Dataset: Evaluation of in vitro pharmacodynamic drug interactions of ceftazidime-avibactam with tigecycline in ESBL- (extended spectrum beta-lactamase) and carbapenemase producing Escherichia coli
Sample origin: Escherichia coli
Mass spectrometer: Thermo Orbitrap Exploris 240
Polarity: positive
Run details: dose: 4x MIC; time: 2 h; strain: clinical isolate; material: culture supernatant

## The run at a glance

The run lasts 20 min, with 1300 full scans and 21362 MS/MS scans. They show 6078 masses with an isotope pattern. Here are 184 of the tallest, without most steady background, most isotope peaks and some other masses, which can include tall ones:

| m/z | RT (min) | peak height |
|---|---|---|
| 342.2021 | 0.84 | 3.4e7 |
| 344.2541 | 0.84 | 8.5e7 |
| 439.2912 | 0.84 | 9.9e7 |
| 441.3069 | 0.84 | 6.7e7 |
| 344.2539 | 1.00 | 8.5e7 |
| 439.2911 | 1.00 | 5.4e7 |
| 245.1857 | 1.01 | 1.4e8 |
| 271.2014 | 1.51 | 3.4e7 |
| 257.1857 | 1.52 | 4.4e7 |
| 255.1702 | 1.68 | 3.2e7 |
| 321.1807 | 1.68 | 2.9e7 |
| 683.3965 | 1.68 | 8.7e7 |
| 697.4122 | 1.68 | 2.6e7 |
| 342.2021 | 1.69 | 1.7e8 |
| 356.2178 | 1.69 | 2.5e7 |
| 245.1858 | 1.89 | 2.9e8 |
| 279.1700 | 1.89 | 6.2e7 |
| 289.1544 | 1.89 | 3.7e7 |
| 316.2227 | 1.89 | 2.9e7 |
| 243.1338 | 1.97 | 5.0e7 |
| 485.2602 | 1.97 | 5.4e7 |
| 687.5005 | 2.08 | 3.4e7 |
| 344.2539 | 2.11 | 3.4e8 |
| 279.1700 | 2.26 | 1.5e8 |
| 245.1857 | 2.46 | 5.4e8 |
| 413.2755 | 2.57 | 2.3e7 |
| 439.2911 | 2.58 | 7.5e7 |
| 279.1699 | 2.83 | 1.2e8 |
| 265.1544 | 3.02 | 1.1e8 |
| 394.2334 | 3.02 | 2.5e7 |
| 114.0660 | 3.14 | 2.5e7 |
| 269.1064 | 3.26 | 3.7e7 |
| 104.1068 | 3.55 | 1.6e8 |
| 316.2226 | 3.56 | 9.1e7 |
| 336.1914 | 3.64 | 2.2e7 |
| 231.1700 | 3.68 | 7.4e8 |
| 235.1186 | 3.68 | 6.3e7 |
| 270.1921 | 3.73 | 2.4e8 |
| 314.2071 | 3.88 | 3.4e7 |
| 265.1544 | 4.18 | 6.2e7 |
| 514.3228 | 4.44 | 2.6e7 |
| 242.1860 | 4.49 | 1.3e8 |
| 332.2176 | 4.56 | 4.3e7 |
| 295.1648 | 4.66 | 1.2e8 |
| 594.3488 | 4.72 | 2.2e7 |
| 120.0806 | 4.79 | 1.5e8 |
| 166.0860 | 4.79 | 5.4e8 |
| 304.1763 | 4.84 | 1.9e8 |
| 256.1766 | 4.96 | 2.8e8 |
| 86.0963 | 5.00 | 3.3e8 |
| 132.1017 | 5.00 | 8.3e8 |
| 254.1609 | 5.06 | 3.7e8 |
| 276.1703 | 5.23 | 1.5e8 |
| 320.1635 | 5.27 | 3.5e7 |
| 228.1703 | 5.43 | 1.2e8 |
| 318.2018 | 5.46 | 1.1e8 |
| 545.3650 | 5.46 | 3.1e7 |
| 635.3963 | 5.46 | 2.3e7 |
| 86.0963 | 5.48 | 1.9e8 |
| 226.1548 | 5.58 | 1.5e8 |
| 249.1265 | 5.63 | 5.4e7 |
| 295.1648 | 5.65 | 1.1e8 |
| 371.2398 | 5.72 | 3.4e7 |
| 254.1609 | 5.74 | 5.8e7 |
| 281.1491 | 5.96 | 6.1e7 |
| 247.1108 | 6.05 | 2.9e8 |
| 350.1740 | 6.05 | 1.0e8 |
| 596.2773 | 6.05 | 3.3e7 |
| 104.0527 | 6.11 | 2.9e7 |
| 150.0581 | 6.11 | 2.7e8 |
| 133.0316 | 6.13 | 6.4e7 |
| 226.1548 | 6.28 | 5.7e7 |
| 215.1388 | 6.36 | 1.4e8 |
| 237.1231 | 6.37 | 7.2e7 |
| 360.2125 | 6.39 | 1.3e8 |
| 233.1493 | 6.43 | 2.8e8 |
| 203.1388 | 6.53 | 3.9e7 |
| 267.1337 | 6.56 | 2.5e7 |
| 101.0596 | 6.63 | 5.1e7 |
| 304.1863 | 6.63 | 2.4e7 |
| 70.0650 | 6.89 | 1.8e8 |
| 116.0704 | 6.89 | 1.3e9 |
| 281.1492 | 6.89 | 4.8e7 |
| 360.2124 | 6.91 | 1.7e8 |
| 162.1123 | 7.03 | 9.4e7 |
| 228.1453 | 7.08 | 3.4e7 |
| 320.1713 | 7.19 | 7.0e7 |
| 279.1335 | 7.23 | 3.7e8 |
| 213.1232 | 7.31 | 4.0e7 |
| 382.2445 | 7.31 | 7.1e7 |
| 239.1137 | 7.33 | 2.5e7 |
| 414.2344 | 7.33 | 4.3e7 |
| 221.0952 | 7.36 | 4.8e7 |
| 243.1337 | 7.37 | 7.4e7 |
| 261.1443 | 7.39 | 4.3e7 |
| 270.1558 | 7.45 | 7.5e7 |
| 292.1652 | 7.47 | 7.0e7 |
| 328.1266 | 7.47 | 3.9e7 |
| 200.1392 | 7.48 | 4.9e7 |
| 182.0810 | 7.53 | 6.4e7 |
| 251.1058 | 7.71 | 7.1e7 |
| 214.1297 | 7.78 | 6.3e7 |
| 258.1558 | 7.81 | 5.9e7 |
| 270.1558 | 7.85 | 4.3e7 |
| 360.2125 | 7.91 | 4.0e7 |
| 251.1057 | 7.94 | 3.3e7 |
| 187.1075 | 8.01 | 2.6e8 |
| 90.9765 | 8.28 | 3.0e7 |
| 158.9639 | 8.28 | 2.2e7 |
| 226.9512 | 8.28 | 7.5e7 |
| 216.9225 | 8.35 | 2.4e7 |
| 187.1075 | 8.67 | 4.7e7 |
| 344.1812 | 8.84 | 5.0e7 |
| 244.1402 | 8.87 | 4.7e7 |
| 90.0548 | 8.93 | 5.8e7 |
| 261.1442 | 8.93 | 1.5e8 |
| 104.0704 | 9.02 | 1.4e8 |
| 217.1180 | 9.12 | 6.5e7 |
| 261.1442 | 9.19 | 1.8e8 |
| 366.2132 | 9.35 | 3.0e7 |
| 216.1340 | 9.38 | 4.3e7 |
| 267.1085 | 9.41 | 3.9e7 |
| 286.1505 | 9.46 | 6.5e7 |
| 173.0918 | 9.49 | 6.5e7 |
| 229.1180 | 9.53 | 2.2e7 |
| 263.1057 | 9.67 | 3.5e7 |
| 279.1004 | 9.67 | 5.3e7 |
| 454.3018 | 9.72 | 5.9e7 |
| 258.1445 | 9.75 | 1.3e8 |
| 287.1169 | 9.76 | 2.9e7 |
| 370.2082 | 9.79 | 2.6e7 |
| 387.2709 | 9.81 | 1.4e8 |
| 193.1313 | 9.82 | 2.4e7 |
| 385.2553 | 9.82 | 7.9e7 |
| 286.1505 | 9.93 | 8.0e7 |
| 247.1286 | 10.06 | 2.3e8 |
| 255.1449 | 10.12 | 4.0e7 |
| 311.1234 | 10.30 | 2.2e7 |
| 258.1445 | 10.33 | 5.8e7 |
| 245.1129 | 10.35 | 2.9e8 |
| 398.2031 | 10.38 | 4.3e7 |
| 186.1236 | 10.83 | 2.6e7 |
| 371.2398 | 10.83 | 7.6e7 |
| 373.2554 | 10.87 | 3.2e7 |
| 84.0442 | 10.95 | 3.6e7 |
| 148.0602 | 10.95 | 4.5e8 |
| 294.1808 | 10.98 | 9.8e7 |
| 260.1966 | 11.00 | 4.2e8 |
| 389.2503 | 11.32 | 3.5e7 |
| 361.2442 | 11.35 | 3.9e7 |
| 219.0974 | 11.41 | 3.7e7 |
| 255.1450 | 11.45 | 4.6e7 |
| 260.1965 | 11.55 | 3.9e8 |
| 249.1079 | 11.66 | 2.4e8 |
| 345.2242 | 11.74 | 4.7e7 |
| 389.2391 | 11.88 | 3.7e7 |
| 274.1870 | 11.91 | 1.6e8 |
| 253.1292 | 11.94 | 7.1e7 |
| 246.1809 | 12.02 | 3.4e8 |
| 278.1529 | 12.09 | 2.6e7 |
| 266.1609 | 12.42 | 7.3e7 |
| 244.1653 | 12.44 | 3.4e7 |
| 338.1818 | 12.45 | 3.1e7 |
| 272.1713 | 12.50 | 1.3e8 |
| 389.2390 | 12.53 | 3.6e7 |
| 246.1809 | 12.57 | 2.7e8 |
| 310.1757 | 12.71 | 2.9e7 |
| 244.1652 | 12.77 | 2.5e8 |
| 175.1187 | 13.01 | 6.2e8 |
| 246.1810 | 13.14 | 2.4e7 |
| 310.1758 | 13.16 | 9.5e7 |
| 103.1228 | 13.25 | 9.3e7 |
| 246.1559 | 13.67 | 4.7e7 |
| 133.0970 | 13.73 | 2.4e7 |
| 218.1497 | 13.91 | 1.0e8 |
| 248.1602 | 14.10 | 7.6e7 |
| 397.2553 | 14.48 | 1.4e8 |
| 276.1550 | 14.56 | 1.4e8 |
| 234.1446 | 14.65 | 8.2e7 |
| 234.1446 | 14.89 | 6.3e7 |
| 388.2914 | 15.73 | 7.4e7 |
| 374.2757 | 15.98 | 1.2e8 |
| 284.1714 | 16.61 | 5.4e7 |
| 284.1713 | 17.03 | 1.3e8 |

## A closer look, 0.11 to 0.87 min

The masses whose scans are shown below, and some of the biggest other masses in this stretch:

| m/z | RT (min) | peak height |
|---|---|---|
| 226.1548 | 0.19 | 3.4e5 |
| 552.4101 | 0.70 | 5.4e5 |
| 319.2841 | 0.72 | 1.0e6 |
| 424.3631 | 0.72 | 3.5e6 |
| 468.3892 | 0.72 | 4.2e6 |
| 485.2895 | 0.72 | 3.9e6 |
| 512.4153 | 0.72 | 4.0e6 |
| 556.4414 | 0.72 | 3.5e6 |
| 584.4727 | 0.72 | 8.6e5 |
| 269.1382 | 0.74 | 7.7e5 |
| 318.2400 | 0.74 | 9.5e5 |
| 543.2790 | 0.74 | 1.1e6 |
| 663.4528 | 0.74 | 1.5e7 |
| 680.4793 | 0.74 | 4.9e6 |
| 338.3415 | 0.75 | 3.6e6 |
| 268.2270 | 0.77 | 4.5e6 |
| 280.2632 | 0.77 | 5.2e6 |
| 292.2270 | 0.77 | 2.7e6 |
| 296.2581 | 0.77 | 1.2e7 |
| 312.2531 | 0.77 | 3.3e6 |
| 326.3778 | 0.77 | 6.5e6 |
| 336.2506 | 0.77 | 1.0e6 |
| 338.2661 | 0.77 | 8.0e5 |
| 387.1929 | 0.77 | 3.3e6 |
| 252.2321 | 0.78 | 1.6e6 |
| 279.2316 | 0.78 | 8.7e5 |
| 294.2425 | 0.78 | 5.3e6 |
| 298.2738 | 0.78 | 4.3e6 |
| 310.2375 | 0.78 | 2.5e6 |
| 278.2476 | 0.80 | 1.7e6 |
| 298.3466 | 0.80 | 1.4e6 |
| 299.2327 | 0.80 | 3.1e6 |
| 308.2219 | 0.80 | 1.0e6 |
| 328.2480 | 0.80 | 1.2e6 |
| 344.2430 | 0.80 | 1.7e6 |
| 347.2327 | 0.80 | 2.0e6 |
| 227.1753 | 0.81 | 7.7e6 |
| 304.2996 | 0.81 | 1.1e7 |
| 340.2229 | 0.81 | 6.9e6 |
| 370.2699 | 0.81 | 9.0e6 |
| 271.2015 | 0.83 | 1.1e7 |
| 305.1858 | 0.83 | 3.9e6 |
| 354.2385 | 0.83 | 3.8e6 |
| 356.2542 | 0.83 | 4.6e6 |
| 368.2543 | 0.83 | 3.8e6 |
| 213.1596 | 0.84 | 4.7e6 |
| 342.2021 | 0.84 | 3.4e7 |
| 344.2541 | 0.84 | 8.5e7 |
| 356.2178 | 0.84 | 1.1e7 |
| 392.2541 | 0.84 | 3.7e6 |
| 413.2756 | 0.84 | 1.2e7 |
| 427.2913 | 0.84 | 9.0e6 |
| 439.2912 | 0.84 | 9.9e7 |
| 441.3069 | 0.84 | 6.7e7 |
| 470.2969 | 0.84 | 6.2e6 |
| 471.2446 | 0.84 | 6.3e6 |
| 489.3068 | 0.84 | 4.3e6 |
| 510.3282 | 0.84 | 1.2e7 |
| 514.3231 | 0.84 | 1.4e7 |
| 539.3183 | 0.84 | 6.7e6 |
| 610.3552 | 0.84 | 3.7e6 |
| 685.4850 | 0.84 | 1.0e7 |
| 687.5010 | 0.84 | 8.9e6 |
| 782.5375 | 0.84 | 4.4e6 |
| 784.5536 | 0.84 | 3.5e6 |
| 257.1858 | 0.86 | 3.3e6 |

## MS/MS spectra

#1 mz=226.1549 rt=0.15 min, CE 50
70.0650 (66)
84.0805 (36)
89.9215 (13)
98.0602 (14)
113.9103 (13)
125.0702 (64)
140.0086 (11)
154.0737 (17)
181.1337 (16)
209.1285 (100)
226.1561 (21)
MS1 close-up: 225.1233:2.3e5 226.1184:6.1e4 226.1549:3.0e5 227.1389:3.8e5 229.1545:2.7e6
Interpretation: Ion C11H20N3O2+, likely [M+H]+ of C11H19N3O2; structure open.
Fragment ions:
  70.0650 = C4H8N+
  84.0805 = C5H10N+
  98.0602 = C5H8NO+
  125.0702 = C6H9N2O+
  154.0737 = C7H10N2O2+•
  181.1337 = C10H17N2O+ (CH3NO lost)
  209.1285 = C11H17N2O2+ (NH3 lost)
  226.1561 = precursor

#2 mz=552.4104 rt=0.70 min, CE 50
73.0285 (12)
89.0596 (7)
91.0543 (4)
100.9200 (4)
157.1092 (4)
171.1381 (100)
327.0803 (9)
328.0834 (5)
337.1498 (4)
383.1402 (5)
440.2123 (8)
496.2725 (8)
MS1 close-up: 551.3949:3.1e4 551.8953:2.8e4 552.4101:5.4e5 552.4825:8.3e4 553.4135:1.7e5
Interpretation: Tentatively CCCCCCCC(=O)OCCOCCOCCOCCOCCOCCOC(=O)CCCCCCC or a related isomer (C28H54O9, [M+NH4]+). A better scan would help confirm this.
Candidates for C28H54O9 [M+NH4]+, with the chance of each:
  CCCCCCCC(=O)OCCOCCOCCOCCOCCOCCOC(=O)CCCCCCC 0.38
  CCCCCCCCCC(=O)OCCOCCOCCOCCOCCOCCOC(=O)CCCCC 0.27
  CCCCCCCC(=O)OCCOCCOCCOCCOCCOCCOC(=O)C(CC)CCCC 0.05
  other 0.30
Fragment ions:
  73.0285 = C3H5O2+
  89.0596 = C4H9O2+
  91.0543 = C7H7+
  171.1381 = C10H19O2+

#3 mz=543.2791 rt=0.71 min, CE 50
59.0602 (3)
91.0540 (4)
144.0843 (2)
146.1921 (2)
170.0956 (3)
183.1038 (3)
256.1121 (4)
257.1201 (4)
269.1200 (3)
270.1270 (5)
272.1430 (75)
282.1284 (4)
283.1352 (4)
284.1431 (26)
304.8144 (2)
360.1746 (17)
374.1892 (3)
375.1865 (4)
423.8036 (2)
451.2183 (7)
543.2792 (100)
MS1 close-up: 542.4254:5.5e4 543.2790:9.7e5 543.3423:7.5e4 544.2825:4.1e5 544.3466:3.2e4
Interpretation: Tentative composition C40H35N2+.
Fragment ions:
  91.0540 = C7H7+
  256.1121 = C19H14N+
  270.1270 = C20H16N+
  272.1430 = C20H18N+
  282.1284 = C21H16N+
  284.1431 = C21H18N+
  360.1746 = C27H22N+
  543.2792 = precursor

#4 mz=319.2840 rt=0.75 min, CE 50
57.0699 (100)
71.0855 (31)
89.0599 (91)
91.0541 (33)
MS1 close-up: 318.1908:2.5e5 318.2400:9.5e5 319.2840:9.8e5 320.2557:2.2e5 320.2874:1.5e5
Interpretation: Tentatively 1-[2-[2-(2-butoxyethoxy)ethoxy]ethoxy]octane, CCCCCCCCOCCOCCOCCOCCCC or a related isomer (C18H38O4, [M+H]+). Likely class: Organooxygen compounds.
Fragment ions:
  57.0699 = C4H9+
  71.0855 = C5H11+
  91.0541 = C7H7+

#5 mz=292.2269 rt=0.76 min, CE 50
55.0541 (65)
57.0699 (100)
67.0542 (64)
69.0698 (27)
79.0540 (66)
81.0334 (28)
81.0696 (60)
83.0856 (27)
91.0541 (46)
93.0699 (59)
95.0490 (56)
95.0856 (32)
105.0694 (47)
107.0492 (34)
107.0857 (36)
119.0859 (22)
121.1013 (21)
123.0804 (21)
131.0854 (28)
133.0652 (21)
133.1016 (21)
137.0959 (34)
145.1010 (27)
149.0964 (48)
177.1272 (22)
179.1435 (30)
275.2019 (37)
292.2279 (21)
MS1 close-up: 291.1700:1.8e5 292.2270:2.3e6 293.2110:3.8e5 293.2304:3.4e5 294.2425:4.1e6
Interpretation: Composition C18H30NO2+; not identified further.
Fragment ions:
  55.0541 = C4H7+
  57.0699 = C4H9+
  67.0542 = C5H7+
  69.0698 = C5H9+
  79.0540 = C6H7+
  81.0334 = C5H5O+
  81.0696 = C6H9+
  83.0856 = C6H11+
  91.0541 = C7H7+
  93.0699 = C7H9+
  95.0490 = C6H7O+
  95.0856 = C7H11+
  105.0694 = C8H9+
  107.0492 = C7H7O+
  107.0857 = C8H11+
  119.0859 = C9H11+
  121.1013 = C9H13+
  123.0804 = C8H11O+
  131.0854 = C10H11+
  133.0652 = C9H9O+
  133.1016 = C10H13+
  137.0959 = C9H13O+
  145.1010 = C11H13+
  149.0964 = C10H13O+
  177.1272 = C12H17O+
  179.1435 = C12H19O+
  292.2279 = precursor

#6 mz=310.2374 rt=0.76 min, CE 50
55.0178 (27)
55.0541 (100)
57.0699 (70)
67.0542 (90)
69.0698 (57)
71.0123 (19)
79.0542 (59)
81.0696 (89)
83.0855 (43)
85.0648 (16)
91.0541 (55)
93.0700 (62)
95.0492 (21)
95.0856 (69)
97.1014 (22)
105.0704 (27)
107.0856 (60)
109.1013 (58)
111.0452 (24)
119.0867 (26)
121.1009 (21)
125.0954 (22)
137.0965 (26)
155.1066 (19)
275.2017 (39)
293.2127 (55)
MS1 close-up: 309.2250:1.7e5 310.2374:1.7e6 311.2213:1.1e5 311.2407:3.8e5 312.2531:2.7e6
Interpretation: Composition C18H32NO3+; not identified further.
Fragment ions:
  55.0178 = C3H3O+
  55.0541 = C4H7+
  57.0699 = C4H9+
  67.0542 = C5H7+
  69.0698 = C5H9+
  71.0123 = C3H3O2+
  79.0542 = C6H7+
  81.0696 = C6H9+
  83.0855 = C6H11+
  85.0648 = C5H9O+
  91.0541 = C7H7+
  93.0700 = C7H9+
  95.0492 = C6H7O+
  95.0856 = C7H11+
  97.1014 = C7H13+
  105.0704 = C8H9+
  107.0856 = C8H11+
  109.1013 = C8H13+
  121.1009 = C9H13+
  125.0954 = C8H13O+
  137.0965 = C9H13O+
  155.1066 = C9H15O2+

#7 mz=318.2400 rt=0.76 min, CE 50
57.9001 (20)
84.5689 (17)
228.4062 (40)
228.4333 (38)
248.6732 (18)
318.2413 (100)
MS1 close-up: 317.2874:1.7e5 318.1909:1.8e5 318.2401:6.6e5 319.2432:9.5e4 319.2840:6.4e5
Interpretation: Composition C18H33NNaO2+; not identified further. Another ion of the same compound would help confirm this. Some main peaks are unassigned, so the spectrum may be mixed.

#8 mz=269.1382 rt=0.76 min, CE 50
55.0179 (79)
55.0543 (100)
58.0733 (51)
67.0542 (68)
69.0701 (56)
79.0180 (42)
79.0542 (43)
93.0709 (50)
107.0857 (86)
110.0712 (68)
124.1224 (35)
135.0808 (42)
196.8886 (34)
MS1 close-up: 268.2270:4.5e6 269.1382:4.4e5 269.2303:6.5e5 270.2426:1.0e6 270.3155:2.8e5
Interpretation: Tentative composition C14H21O5+. The spectrum may be mixed.
Fragment ions:
  55.0179 = C3H3O+
  55.0543 = C4H7+
  67.0542 = C5H7+
  69.0701 = C5H9+
  79.0180 = C5H3O+
  79.0542 = C6H7+
  107.0857 = C8H11+
  135.0808 = C9H11O+

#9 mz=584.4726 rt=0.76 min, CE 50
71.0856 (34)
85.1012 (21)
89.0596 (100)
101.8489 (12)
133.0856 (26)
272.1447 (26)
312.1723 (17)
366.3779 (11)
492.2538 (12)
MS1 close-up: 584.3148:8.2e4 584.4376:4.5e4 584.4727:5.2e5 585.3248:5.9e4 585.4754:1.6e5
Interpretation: Tentatively CCCCCCCCCCCCCCOCCOCCOCCOCCOCCOCCOCCOCCO or a related isomer (C30H62O9, [M+NH4]+).
Fragment ions:
  71.0856 = C5H11+
  85.1012 = C6H13+
  89.0596 = C4H9O2+
  133.0856 = C6H13O3+

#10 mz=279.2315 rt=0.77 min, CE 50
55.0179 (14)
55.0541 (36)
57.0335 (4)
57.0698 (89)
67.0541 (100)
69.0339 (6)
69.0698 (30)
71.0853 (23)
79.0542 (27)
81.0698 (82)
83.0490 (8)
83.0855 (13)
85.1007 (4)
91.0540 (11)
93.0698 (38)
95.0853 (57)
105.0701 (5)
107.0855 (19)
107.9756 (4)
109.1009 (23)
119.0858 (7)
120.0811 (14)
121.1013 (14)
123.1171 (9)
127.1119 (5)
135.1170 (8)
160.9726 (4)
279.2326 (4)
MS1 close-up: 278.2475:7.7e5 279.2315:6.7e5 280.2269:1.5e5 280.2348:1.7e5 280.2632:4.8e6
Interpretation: Level 4: C18H31O2+.
Fragment ions:
  55.0179 = C3H3O+
  55.0541 = C4H7+
  57.0335 = C3H5O+
  57.0698 = C4H9+
  67.0541 = C5H7+
  69.0339 = C4H5O+
  69.0698 = C5H9+
  71.0853 = C5H11+
  79.0542 = C6H7+
  81.0698 = C6H9+
  83.0490 = C5H7O+
  83.0855 = C6H11+
  85.1007 = C6H13+
  91.0540 = C7H7+
  93.0698 = C7H9+
  95.0853 = C7H11+
  105.0701 = C8H9+
  107.0855 = C8H11+
  109.1009 = C8H13+
  119.0858 = C9H11+
  121.1013 = C9H13+
  123.1171 = C9H15+
  127.1119 = C8H15O+
  135.1170 = C10H15+
  279.2326 = precursor

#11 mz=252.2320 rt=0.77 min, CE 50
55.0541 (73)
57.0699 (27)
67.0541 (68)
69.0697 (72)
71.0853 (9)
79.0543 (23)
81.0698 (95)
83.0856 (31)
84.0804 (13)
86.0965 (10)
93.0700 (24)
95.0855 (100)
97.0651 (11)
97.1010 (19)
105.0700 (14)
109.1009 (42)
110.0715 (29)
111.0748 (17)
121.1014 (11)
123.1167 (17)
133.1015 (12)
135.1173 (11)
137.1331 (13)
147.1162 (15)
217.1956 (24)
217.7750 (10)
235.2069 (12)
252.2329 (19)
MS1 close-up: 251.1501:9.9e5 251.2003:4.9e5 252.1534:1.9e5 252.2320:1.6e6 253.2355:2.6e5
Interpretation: Composition C16H30NO+; not identified further.
Fragment ions:
  55.0541 = C4H7+
  57.0699 = C4H9+
  67.0541 = C5H7+
  69.0697 = C5H9+
  71.0853 = C5H11+
  79.0543 = C6H7+
  81.0698 = C6H9+
  83.0856 = C6H11+
  84.0804 = C5H10N+
  86.0965 = C5H12N+
  93.0700 = C7H9+
  95.0855 = C7H11+
  97.0651 = C6H9O+
  97.1010 = C7H13+
  105.0700 = C8H9+
  109.1009 = C8H13+
  121.1014 = C9H13+
  123.1167 = C9H15+
  133.1015 = C10H13+
  135.1173 = C10H15+
  137.1331 = C10H17+
  217.1956 = C16H25+ (H2O + NH3 lost)
  252.2329 = precursor

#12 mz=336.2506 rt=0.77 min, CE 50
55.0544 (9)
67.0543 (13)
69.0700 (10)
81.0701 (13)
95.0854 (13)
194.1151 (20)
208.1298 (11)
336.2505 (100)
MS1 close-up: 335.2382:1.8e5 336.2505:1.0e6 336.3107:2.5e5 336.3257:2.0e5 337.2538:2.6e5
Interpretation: Composition C18H35NNaO3+; not identified further. Another ion of the same compound would help confirm this.
Fragment ions:
  55.0544 = C4H7+
  67.0543 = C5H7+
  69.0700 = C5H9+
  81.0701 = C6H9+
  95.0854 = C7H11+
  194.1151 = C9H17NNaO2+
  208.1298 = C10H19NNaO2+
  336.2505 = precursor

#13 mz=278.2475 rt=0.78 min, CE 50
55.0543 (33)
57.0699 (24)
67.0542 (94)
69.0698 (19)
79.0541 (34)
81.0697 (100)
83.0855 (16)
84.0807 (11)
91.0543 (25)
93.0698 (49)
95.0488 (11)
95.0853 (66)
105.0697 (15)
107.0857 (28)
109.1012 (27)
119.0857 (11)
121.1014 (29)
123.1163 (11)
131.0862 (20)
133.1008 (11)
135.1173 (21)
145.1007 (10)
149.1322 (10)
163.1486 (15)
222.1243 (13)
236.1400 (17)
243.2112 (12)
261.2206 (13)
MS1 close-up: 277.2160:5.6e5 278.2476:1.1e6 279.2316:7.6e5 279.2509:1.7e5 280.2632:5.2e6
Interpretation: Likely the lipid FA 18:3 amide (C18H31NO, [M+H]+).
Fragment ions:
  55.0543 = C4H7+
  57.0699 = C4H9+
  67.0542 = C5H7+
  69.0698 = C5H9+
  79.0541 = C6H7+
  81.0697 = C6H9+
  83.0855 = C6H11+
  84.0807 = C5H10N+
  91.0543 = C7H7+
  93.0698 = C7H9+
  95.0488 = C6H7O+
  95.0853 = C7H11+
  105.0697 = C8H9+
  107.0857 = C8H11+
  109.1012 = C8H13+
  119.0857 = C9H11+
  121.1014 = C9H13+
  123.1163 = C9H15+
  131.0862 = C10H11+
  133.1008 = C10H13+
  135.1173 = C10H15+
  145.1007 = C11H13+
  149.1322 = C11H17+
  163.1486 = C12H19+
  243.2112 = C18H27+ (H2O + NH3 lost)
  261.2206 = C18H29O+ (NH3 lost)

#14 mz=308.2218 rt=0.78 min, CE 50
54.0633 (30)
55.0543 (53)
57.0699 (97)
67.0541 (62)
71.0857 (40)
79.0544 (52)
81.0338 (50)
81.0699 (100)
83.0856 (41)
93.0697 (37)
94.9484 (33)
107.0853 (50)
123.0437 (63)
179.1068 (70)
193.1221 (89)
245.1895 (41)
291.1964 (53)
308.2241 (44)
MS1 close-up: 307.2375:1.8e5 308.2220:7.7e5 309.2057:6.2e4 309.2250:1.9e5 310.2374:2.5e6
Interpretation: Composition C18H30NO3+; not identified further.
Fragment ions:
  55.0543 = C4H7+
  57.0699 = C4H9+
  67.0541 = C5H7+
  71.0857 = C5H11+
  79.0544 = C6H7+
  81.0338 = C5H5O+
  81.0699 = C6H9+
  83.0856 = C6H11+
  93.0697 = C7H9+
  107.0853 = C8H11+
  123.0437 = C7H7O2+
  179.1068 = C11H15O2+
  193.1221 = C12H17O2+
  245.1895 = C17H25O+ (CH5NO2 lost)
  308.2241 = precursor

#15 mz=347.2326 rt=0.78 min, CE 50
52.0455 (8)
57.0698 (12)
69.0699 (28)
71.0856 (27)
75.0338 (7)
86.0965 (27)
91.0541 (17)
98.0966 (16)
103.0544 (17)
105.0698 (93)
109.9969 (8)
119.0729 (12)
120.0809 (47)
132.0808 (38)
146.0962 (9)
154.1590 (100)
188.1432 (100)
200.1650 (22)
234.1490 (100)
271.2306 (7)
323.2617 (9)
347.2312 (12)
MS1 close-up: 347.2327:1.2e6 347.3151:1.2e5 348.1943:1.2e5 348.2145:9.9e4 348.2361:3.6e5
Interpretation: Composition C20H31N2O3+; not identified further. Likely class: Carboxylic acids and derivatives.
Fragment ions:
  57.0698 = C4H9+
  69.0699 = C5H9+
  71.0856 = C5H11+
  86.0965 = C5H12N+
  91.0541 = C7H7+
  98.0966 = C6H12N+
  103.0544 = C8H7+
  105.0698 = C8H9+
  119.0729 = C8H9N+•
  120.0809 = C8H10N+
  132.0808 = C9H10N+
  146.0962 = C10H12N+
  154.1590 = C10H20N+
  188.1432 = C13H18N+
  200.1650 = C11H22NO2+
  234.1490 = C14H20NO2+
  347.2312 = precursor

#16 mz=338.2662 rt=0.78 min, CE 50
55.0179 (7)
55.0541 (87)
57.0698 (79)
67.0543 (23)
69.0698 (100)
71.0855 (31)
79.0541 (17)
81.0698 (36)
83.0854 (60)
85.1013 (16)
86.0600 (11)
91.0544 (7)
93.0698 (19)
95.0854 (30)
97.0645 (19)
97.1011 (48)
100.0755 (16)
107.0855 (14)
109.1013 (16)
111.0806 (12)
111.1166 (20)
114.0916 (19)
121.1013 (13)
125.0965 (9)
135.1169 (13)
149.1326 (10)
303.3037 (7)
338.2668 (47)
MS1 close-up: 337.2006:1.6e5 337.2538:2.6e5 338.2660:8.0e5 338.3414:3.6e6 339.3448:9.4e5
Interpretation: Composition C18H37NNaO3+; not identified further. Another ion of the same compound would help confirm this.
Fragment ions:
  55.0179 = C3H3O+
  55.0541 = C4H7+
  57.0698 = C4H9+
  67.0543 = C5H7+
  69.0698 = C5H9+
  71.0855 = C5H11+
  79.0541 = C6H7+
  81.0698 = C6H9+
  83.0854 = C6H11+
  85.1013 = C6H13+
  86.0600 = C4H8NO+
  91.0544 = C7H7+
  93.0698 = C7H9+
  95.0854 = C7H11+
  97.0645 = C6H9O+
  97.1011 = C7H13+
  100.0755 = C5H10NO+
  107.0855 = C8H11+
  109.1013 = C8H13+
  111.0806 = C7H11O+
  111.1166 = C8H15+
  114.0916 = C6H12NO+
  121.1013 = C9H13+
  125.0965 = C8H13O+
  135.1169 = C10H15+
  149.1326 = C11H17+
  338.2668 = precursor

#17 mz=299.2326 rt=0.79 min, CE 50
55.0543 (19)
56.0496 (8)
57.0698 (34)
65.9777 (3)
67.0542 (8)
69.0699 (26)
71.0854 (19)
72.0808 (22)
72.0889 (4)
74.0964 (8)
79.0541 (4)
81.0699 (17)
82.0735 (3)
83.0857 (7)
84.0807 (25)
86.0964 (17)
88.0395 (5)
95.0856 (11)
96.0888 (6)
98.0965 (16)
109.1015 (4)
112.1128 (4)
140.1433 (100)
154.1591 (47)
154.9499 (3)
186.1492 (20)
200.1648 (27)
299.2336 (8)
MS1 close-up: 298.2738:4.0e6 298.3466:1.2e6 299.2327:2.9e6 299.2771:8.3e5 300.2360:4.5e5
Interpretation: Composition C16H31N2O3+; not identified further.
Fragment ions:
  55.0543 = C4H7+
  56.0496 = C3H6N+
  57.0698 = C4H9+
  67.0542 = C5H7+
  69.0699 = C5H9+
  71.0854 = C5H11+
  72.0808 = C4H10N+
  74.0964 = C4H12N+
  81.0699 = C6H9+
  83.0857 = C6H11+
  84.0807 = C5H10N+
  86.0964 = C5H12N+
  88.0395 = C3H6NO2+
  95.0856 = C7H11+
  98.0965 = C6H12N+
  140.1433 = C9H18N+
  154.1591 = C10H20N+
  186.1492 = C10H20NO2+
  200.1648 = C11H22NO2+ (C5H9NO lost)
  299.2336 = precursor

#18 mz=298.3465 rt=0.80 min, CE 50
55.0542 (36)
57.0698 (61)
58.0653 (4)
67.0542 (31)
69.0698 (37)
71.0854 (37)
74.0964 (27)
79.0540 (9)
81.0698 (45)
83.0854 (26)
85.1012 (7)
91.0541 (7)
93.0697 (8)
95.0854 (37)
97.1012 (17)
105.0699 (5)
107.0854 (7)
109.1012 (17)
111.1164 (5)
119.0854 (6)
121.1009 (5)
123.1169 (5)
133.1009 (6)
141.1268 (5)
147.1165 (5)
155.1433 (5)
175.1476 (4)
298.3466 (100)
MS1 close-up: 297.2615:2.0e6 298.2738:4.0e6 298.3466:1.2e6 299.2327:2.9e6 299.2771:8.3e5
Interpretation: Composition C20H44N+; not identified further. Likely class: Organonitrogen compounds.
Fragment ions:
  55.0542 = C4H7+
  57.0698 = C4H9+
  58.0653 = C3H8N+
  69.0698 = C5H9+
  71.0854 = C5H11+
  74.0964 = C4H12N+
  83.0854 = C6H11+
  85.1012 = C6H13+
  97.1012 = C7H13+
  111.1164 = C8H15+
  298.3466 = precursor

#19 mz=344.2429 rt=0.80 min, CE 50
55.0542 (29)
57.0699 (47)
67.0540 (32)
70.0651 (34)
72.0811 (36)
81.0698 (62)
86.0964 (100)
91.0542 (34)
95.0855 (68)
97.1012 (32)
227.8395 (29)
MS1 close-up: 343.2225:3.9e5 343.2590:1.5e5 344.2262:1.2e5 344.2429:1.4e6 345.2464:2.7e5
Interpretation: Composition C18H34NO5+; not identified further.
Candidates for C18H33NO5 [M+H]+, with the chance of each:
  N-Myristoyl Aspartic acid, CCCCCCCCCCCCCC(=O)NC(CC(=O)O)C(=O)O 0.09
  CC(C)CC(NC(=O)CCCCCCCCCCC(=O)O)C(=O)O (in silico) 0.08
  other 0.83
Fragment ions:
  55.0542 = C4H7+
  57.0699 = C4H9+
  67.0540 = C5H7+
  70.0651 = C4H8N+
  72.0811 = C4H10N+
  81.0698 = C6H9+
  86.0964 = C5H12N+
  91.0542 = C7H7+
  95.0855 = C7H11+
  97.1012 = C7H13+

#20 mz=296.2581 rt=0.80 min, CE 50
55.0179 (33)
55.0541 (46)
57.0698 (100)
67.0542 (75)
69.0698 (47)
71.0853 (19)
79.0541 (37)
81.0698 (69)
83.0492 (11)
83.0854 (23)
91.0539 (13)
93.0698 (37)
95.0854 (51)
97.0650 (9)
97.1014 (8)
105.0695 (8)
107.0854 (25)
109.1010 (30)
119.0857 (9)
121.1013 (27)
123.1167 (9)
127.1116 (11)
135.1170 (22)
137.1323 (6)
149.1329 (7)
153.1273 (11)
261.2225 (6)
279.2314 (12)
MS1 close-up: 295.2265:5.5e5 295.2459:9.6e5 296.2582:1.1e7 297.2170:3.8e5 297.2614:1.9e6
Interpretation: Composition C18H34NO2+; not identified further.
Fragment ions:
  55.0179 = C3H3O+
  55.0541 = C4H7+
  57.0698 = C4H9+
  67.0542 = C5H7+
  69.0698 = C5H9+
  71.0853 = C5H11+
  79.0541 = C6H7+
  81.0698 = C6H9+
  83.0492 = C5H7O+
  83.0854 = C6H11+
  91.0539 = C7H7+
  93.0698 = C7H9+
  95.0854 = C7H11+
  97.0650 = C6H9O+
  97.1014 = C7H13+
  105.0695 = C8H9+
  107.0854 = C8H11+
  109.1010 = C8H13+
  119.0857 = C9H11+
  121.1013 = C9H13+
  123.1167 = C9H15+
  127.1116 = C8H15O+
  135.1170 = C10H15+
  137.1323 = C10H17+
  149.1329 = C11H17+
  153.1273 = C10H17O+
  279.2314 = C18H31O2+ (NH3 lost)

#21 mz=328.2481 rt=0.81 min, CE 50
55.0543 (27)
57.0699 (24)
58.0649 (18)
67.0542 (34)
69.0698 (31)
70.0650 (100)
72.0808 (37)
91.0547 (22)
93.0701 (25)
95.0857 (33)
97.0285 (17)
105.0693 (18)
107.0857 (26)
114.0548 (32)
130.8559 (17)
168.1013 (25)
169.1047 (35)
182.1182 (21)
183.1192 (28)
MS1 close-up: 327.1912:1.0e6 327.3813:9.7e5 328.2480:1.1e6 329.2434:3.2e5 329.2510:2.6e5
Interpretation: Composition C18H34NO4+; not identified further.
Candidates for C18H33NO4 [M+H]+, with the chance of each:
  10-nitrooleic acid, CCCCCCCCC(=CCCCCCCCC(=O)O)[N+](=O)[O-] 0.28
  9-nitrooctadecenoic acid, CCCCCCCCC=C(CCCCCCCC(=O)O)[N+](=O)[O-] 0.07
  other 0.65
Fragment ions:
  55.0543 = C4H7+
  57.0699 = C4H9+
  58.0649 = C3H8N+
  67.0542 = C5H7+
  69.0698 = C5H9+
  70.0650 = C4H8N+
  72.0808 = C4H10N+
  91.0547 = C7H7+
  93.0701 = C7H9+
  95.0857 = C7H11+
  97.0285 = C5H5O2+
  105.0693 = C8H9+
  107.0857 = C8H11+
  114.0548 = C5H8NO2+
  168.1013 = C9H14NO2+
  182.1182 = C10H16NO2+

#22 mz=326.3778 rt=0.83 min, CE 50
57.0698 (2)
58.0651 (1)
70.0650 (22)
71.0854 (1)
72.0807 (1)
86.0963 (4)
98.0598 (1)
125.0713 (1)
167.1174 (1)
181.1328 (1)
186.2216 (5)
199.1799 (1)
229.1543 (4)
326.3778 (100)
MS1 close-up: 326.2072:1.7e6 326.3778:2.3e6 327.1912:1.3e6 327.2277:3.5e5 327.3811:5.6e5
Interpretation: Composition C22H48N+; not identified further. The spectrum may be mixed.

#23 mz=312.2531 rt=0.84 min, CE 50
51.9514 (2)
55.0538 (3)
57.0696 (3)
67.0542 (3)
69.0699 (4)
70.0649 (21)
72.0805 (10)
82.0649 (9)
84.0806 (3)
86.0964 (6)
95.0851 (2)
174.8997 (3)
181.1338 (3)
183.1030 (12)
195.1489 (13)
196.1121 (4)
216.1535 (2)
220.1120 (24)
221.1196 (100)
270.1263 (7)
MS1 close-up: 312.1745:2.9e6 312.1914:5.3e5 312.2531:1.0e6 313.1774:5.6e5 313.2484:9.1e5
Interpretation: Composition C18H34NO3+; not identified further. A better scan would help confirm this. Some main peaks are unassigned, so the spectrum may be mixed. The spectrum may be mixed.

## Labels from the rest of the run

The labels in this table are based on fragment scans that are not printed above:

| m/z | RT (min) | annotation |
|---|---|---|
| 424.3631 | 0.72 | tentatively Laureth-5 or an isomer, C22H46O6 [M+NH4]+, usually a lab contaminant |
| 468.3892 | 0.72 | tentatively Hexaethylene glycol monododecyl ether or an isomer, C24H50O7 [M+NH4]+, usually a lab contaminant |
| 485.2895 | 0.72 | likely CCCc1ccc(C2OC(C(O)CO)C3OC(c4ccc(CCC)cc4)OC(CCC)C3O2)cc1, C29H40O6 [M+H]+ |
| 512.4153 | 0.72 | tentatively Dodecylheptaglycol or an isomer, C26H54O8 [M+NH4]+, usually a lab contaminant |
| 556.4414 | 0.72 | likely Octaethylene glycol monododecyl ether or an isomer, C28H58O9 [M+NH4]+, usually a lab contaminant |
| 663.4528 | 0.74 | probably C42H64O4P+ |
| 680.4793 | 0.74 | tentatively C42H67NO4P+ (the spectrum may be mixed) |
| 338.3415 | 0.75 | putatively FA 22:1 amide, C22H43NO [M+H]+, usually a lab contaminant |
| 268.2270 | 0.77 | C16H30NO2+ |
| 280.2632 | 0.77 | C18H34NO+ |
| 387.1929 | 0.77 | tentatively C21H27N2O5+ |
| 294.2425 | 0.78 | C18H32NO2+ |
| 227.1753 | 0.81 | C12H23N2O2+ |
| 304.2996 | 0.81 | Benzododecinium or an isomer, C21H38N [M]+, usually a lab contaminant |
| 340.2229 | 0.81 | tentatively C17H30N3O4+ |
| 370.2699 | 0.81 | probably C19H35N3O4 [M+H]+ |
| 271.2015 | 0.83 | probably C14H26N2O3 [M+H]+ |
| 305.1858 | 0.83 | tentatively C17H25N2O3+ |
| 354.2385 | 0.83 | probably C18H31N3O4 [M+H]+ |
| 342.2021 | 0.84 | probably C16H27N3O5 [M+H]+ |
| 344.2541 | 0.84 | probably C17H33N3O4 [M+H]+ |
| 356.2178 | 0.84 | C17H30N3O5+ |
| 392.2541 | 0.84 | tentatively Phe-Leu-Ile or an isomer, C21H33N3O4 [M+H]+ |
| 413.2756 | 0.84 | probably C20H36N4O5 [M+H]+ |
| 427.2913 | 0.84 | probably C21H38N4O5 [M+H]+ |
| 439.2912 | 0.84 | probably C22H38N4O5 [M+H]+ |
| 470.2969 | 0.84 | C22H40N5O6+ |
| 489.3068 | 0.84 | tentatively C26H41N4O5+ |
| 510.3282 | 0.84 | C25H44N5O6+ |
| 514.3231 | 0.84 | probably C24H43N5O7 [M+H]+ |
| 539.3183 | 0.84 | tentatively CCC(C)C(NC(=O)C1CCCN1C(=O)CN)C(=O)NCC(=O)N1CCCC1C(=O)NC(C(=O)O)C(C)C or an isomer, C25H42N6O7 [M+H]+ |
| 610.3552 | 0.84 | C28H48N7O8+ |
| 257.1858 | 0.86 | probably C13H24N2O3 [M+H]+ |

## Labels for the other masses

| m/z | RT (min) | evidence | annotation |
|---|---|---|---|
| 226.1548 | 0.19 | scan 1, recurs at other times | probably C11H19N3O2 [M+H]+ (perhaps background, or a peak's tail) |
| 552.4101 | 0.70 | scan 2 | tentatively CCCCCCCC(=O)OCCOCCOCCOCCOCCOCCOC(=O)CCCCCCC or an isomer, C28H54O9 [M+NH4]+, usually a lab contaminant |
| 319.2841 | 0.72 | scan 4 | tentatively 1-[2-[2-(2-butoxyethoxy)ethoxy]ethoxy]octane or an isomer, C18H38O4 [M+H]+, usually a lab contaminant |
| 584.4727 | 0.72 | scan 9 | tentatively CCCCCCCCCCCCCCOCCOCCOCCOCCOCCOCCOCCOCCO or an isomer, C30H62O9 [M+NH4]+, usually a lab contaminant |
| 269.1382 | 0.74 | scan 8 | tentatively C14H21O5+ (the spectrum may be mixed) |
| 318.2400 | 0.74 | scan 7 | probably C18H33NNaO2+ (the spectrum may be mixed) |
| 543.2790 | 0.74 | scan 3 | tentatively C40H35N2+ |
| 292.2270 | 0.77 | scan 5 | C18H30NO2+ |
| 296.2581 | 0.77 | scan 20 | C18H34NO2+ |
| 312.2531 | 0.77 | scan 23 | probably C18H34NO3+ (the spectrum may be mixed) |
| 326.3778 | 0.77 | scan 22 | probably C22H48N+ (the spectrum may be mixed) |
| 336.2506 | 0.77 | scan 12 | probably C18H35NNaO3+ |
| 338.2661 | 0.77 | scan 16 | probably C18H37NNaO3+ |
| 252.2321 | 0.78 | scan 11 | C16H30NO+ |
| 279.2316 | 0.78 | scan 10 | C18H31O2+ |
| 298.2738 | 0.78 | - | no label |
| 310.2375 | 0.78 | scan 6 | C18H32NO3+ |
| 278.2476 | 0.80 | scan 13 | likely FA 18:3 amide, C18H31NO [M+H]+ |
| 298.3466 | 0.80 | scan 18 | C20H44N+ |
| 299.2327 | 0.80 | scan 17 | C16H31N2O3+ |
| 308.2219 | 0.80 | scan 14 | C18H30NO3+ |
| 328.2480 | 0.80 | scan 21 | C18H34NO4+ |
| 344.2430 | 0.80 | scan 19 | C18H34NO5+ |
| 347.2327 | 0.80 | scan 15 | C20H31N2O3+ |
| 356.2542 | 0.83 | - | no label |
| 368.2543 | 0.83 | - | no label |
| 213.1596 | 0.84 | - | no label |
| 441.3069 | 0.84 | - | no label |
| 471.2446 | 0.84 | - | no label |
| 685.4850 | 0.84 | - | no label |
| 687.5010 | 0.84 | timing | probably [2M+H]+ of the molecule that gives 344.2541 (C17H33N3O4) |
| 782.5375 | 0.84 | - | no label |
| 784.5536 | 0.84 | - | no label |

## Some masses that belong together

- At 0.84 min, 2 masses probably come from one molecule, C17H33N3O4: 344.2541 [M+H]+ and 687.5010 [2M+H]+.